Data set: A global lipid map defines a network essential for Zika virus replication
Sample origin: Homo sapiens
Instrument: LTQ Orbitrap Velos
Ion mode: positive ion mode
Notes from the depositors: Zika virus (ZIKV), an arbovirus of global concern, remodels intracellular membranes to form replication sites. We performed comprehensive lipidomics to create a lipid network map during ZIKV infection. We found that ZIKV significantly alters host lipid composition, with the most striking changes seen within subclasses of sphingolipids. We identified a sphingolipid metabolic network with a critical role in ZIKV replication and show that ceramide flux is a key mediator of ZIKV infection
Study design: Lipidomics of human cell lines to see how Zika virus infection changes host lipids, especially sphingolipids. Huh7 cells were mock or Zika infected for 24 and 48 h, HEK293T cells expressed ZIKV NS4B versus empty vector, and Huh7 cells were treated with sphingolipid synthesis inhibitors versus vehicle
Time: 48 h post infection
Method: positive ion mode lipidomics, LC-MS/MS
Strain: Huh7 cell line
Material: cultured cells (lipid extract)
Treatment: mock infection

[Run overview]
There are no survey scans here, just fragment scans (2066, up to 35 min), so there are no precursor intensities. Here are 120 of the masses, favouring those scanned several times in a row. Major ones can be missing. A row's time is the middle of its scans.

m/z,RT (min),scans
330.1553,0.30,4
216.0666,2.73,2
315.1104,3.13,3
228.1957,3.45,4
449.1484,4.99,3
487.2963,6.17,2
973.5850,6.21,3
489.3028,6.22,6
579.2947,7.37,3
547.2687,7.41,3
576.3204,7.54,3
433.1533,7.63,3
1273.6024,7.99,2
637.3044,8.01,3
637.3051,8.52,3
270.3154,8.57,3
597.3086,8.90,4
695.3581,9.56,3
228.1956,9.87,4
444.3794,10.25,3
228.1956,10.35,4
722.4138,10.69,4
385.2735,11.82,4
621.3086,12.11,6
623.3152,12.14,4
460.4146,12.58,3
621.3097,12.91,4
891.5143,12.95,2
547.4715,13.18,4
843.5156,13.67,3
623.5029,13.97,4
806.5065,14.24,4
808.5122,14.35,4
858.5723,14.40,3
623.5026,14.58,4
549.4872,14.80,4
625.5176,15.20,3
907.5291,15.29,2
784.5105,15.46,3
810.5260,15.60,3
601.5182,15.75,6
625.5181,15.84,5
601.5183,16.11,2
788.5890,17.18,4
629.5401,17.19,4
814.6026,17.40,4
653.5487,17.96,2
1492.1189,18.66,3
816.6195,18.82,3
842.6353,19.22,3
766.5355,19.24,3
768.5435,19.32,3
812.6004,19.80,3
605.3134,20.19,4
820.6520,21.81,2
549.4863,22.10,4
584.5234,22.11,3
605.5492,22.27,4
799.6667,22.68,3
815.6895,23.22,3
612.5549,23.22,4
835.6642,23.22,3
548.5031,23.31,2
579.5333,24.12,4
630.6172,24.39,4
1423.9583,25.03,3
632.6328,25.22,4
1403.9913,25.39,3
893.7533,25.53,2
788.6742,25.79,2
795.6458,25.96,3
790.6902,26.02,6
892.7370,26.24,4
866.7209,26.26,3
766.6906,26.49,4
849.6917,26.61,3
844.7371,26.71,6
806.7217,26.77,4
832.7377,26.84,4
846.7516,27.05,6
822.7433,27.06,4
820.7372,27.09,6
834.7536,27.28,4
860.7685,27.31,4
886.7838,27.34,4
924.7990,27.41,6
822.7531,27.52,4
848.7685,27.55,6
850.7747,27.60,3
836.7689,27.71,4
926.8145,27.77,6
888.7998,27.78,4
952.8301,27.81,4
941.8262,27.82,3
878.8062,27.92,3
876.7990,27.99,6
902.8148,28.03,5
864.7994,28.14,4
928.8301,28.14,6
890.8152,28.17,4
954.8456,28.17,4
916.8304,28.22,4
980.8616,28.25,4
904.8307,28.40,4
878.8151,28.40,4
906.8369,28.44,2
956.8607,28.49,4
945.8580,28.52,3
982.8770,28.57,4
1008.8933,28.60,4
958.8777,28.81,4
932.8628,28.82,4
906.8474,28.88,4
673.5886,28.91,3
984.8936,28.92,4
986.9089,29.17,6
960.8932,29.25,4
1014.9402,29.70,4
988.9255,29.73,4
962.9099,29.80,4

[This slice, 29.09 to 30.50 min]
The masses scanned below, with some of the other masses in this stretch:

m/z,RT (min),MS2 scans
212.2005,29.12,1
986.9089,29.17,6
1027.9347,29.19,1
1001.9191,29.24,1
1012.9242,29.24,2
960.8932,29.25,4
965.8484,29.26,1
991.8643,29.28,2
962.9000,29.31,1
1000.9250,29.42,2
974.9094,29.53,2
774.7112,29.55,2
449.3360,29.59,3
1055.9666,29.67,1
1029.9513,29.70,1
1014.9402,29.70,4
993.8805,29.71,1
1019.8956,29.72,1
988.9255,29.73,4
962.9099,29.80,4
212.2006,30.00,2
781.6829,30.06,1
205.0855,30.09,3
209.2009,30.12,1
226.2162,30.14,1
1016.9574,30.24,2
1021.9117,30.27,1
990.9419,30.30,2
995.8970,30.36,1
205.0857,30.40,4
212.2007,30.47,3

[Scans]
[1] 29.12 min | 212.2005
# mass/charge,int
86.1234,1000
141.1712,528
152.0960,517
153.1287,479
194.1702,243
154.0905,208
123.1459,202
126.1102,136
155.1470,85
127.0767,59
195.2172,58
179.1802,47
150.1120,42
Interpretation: Best ion formula, uncertain: C13H26NO+. This scan alone may not settle the call. Some main peaks are unassigned, so the spectrum may be mixed.

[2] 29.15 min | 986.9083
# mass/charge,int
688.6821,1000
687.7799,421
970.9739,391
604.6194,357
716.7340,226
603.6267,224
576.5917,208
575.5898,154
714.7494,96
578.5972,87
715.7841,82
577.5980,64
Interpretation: Best ion formula, uncertain: C63H120NO6+.

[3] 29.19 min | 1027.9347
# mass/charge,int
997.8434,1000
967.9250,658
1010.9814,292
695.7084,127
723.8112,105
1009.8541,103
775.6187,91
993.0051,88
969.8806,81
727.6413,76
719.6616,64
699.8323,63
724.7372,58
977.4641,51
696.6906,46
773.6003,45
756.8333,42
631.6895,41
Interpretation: Best ion formula, uncertain: C65H123N2O6+. Another ion of the same compound would help confirm this.

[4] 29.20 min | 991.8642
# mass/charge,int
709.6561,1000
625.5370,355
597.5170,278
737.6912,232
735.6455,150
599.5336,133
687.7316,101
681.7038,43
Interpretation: Composition C63H116NaO6+; not identified further. This scan alone may not settle the call.

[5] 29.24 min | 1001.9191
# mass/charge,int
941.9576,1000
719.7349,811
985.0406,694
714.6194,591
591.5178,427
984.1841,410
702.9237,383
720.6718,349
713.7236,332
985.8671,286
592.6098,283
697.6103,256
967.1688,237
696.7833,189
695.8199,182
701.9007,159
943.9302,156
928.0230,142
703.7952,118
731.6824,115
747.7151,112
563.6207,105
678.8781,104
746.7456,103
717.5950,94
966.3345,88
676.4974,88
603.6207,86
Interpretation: Composition C63H121N2O6+; not identified further. Another ion of the same compound would help confirm this.

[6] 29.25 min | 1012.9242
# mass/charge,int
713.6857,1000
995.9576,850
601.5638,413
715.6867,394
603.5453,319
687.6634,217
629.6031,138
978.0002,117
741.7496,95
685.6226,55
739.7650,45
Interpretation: Composition C65H122NO6+; not identified further. Estimated probability 0.99.
Peak formulas, by exact mass: 741.7496 C51H97O2+ | 687.6634 C46H87O3+

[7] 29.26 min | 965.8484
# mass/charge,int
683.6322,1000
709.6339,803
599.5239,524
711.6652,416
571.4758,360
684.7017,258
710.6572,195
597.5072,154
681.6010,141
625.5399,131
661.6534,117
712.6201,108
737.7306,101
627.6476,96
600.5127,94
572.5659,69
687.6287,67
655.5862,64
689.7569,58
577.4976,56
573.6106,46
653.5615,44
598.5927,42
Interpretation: Best ion formula, uncertain: C61H114NaO6+.
Peak formulas, by exact mass: 711.6652 C48H87O3+ | 655.5862 C40H79O6+ | 599.5239 C36H71O6+ | 577.4976 C38H66NaO2+

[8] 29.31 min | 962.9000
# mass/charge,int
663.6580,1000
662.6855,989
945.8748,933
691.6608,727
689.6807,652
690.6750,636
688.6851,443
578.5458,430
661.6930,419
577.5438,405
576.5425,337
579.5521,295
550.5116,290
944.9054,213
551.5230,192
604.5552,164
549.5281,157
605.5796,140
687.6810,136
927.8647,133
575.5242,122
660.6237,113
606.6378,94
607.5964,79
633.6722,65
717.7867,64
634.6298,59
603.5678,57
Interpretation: Composition C61H118NO6+; not identified further. What was isolated is the M+2 isotope of that ion.

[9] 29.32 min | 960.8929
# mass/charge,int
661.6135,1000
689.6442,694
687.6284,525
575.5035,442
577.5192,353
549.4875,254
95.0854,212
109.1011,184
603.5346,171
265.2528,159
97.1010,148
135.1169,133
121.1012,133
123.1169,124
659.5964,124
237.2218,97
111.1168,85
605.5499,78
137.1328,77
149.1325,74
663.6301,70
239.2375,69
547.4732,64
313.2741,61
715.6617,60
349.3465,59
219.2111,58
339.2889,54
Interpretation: [M+NH4]+ of TG 58:2, C61H114O6 (rule-based lipid annotation). Sum composition; the individual chains are not resolved.
Peak formulas, by exact mass: 715.6617 C47H87O4+ | 689.6442 C45H85O4+ | 687.6284 C45H83O4+ | 663.6301 C43H83O4+ | 661.6135 C43H81O4+ | 659.5964 C43H79O4+ | 605.5499 C39H73O4+ | 603.5346 C39H71O4+ | 577.5192 C37H69O4+ | 575.5035 C37H67O4+ | 549.4875 C35H65O4+ | 547.4732 C35H63O4+ | 349.3465 C24H45O+ | 339.2889 C21H39O3+ | 313.2741 C19H37O3+ | 265.2528 C18H33O+ | 239.2375 C16H31O+ | 237.2218 C16H29O+ | 219.2111 C16H27+ | 149.1325 C11H17+ | 137.1328 C10H17+ | 135.1169 C10H15+ | 123.1169 C9H15+ | 121.1012 C9H13+ | 111.1168 C8H15+ | 109.1011 C8H13+ | 97.1010 C7H13+ | 95.0854 C7H11+

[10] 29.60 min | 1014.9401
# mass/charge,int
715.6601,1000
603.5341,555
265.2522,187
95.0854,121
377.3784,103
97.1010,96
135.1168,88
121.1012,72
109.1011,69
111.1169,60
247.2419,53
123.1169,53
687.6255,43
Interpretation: [M+NH4]+ of TG 62:3, C65H120O6 (rule-based lipid annotation). Only the total of carbons and double bonds is known.
Peak formulas, by exact mass: 715.6601 C47H87O4+ | 687.6255 C45H83O4+ | 603.5341 C39H71O4+ | 377.3784 C26H49O+ | 265.2522 C18H33O+ | 247.2419 C18H31+ | 135.1168 C10H15+ | 123.1169 C9H15+ | 121.1012 C9H13+ | 111.1169 C8H15+ | 109.1011 C8H13+ | 97.1010 C7H13+ | 95.0854 C7H11+

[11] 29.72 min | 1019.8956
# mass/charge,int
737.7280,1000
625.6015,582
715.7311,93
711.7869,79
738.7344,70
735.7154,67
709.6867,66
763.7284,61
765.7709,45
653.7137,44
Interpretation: Appears at about the same time as scan 10, and together they fit one molecule, C65H120O6, as [M+NH4]+ there and [M+Na]+ here. The ion is then C65H120NaO6+.

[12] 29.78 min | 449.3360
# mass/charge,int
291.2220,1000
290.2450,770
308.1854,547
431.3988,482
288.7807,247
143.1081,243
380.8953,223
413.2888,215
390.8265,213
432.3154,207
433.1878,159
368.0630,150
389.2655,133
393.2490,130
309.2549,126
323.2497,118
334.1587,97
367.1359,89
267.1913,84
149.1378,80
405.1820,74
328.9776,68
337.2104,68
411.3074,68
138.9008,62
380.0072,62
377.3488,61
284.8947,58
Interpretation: Best ion formula, uncertain: C26H45N2O4+. This scan alone may not settle the call.

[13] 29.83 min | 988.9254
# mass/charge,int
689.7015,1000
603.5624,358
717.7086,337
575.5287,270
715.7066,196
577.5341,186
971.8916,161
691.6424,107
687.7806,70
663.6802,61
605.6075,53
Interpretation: Best ion formula, uncertain: C63H122NO6+. Estimated probability 0.81.
Peak formulas, by exact mass: 717.7086 C48H93O3+ | 575.5287 C37H69NO3+•

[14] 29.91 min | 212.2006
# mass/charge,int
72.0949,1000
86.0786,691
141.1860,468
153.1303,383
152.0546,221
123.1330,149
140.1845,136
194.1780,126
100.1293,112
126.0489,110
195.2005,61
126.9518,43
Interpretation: Best ion formula, uncertain: C13H26NO+. This scan alone may not settle the call. Some main peaks are unassigned, so the spectrum may be mixed.

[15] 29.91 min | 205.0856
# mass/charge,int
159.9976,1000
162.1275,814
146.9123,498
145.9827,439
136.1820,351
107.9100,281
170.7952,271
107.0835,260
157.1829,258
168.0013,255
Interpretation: Best ion formula, uncertain: C12H13O3+. This scan alone may not settle the call.

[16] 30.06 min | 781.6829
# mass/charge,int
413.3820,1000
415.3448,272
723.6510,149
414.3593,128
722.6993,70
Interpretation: Best ion formula, uncertain: C53H90NaO2+. Another ion of the same compound would help confirm this. Some main peaks are unassigned, so the spectrum may be mixed.

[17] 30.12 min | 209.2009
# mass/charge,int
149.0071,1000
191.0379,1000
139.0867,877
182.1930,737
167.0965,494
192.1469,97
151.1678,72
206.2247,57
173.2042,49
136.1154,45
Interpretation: Composition C13H25N2+; not identified further. This scan alone may not settle the call. Some main peaks are unassigned, so the spectrum may be mixed.

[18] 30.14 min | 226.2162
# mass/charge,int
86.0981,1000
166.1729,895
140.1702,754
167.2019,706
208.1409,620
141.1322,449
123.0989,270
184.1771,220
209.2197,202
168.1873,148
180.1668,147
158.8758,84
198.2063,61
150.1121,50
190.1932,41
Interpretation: Best ion formula, uncertain: C14H28NO+. This scan alone may not settle the call. Some main peaks are unassigned, so the spectrum may be mixed.

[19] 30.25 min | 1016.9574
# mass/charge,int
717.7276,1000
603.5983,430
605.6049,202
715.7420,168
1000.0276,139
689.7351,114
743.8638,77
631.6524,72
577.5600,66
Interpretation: Best ion formula, uncertain: C65H126NO6+. This scan alone may not settle the call.

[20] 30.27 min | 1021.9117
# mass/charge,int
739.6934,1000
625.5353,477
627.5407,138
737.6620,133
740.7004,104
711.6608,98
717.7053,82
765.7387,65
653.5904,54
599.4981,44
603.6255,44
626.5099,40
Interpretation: Best ion formula, uncertain: C65H122NaO6+.
Peak formulas, by exact mass: 711.6608 C46H88NaO3+ | 625.5353 C36H74NaO6+ | 599.4981 C37H68NaO4+

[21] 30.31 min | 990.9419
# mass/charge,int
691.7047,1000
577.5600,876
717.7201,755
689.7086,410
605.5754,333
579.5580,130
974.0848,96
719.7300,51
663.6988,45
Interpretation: Composition C63H124NO6+; not identified further. This scan alone may not settle the call.

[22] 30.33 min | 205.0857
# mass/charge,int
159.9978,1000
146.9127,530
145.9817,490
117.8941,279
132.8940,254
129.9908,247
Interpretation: Best ion formula, uncertain: C12H13O3+. This scan alone may not settle the call.

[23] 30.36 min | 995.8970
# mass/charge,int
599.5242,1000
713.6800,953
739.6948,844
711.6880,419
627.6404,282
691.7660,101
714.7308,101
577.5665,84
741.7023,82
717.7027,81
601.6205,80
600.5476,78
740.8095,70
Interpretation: Best ion formula, uncertain: C65H119O6+. Another ion of the same compound would help confirm this. Estimated probability 0.68.
Peak formulas, by exact mass: 739.6948 C50H91O3+ | 713.6800 C48H89O3+ | 711.6880 C45H91O5+ | 691.7660 C48H99O+ | 599.5242 C36H71O6+

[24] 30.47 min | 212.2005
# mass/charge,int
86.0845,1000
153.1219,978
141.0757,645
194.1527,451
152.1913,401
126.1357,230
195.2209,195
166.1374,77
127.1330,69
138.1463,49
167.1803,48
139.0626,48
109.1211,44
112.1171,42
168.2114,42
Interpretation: Best ion formula, uncertain: C13H26NO+. Some main peaks are unassigned, so the spectrum may be mixed.

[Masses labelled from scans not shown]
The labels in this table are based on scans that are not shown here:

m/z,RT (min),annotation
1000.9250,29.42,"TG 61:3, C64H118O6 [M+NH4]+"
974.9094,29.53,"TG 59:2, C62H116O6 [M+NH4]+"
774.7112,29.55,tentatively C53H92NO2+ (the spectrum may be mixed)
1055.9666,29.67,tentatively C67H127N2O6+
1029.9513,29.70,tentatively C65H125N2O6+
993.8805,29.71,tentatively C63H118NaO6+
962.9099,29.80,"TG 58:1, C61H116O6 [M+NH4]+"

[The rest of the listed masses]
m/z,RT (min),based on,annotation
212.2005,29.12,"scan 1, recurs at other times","tentatively C13H26NO+ (the spectrum may be mixed) (perhaps background, or a peak's tail)"
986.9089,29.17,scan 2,tentatively C63H120NO6+
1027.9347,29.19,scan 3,tentatively C65H123N2O6+
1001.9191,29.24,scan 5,probably C63H121N2O6+
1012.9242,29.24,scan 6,C65H122NO6+
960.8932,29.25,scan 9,"TG 58:2, C61H114O6 [M+NH4]+"
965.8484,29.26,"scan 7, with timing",probably [M+Na]+ of the molecule that gives 960.8932 (TG 58:2)
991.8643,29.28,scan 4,probably C63H116NaO6+
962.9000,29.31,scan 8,perhaps an isotope peak of C61H118NO6+
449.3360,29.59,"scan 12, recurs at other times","tentatively C26H45N2O4+ (perhaps background, or a peak's tail)"
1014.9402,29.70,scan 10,"TG 62:3, C65H120O6 [M+NH4]+"
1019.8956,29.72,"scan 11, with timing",probably [M+Na]+ of the molecule that gives 1014.9402 (TG 62:3)
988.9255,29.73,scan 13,tentatively C63H122NO6+
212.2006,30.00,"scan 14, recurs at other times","tentatively C13H26NO+ (the spectrum may be mixed) (perhaps background, or a peak's tail)"
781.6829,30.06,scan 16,tentatively C53H90NaO2+ (the spectrum may be mixed)
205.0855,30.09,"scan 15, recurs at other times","tentatively C12H13O3+ (perhaps background, or a peak's tail)"
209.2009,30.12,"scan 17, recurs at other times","probably C13H25N2+ (the spectrum may be mixed) (perhaps background, or a peak's tail)"
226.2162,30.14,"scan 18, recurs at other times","tentatively C14H28NO+ (the spectrum may be mixed) (perhaps background, or a peak's tail)"
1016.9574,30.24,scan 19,tentatively C65H126NO6+
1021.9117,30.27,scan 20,tentatively C65H122NaO6+
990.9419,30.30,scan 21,probably C63H124NO6+
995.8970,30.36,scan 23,tentatively C65H119O6+
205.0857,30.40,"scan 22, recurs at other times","tentatively C12H13O3+ (perhaps background, or a peak's tail)"
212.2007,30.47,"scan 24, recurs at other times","tentatively C13H26NO+ (the spectrum may be mixed) (perhaps background, or a peak's tail)"

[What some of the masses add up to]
- At 29.25 min, 2 masses probably come from one molecule, TG 58:2 (C61H114O6): 960.8932 [M+NH4]+ and 965.8484 [M+Na]+.
- At 29.70 min, 2 masses probably come from one molecule, TG 62:3 (C65H120O6): 1014.9402 [M+NH4]+ and 1019.8956 [M+Na]+.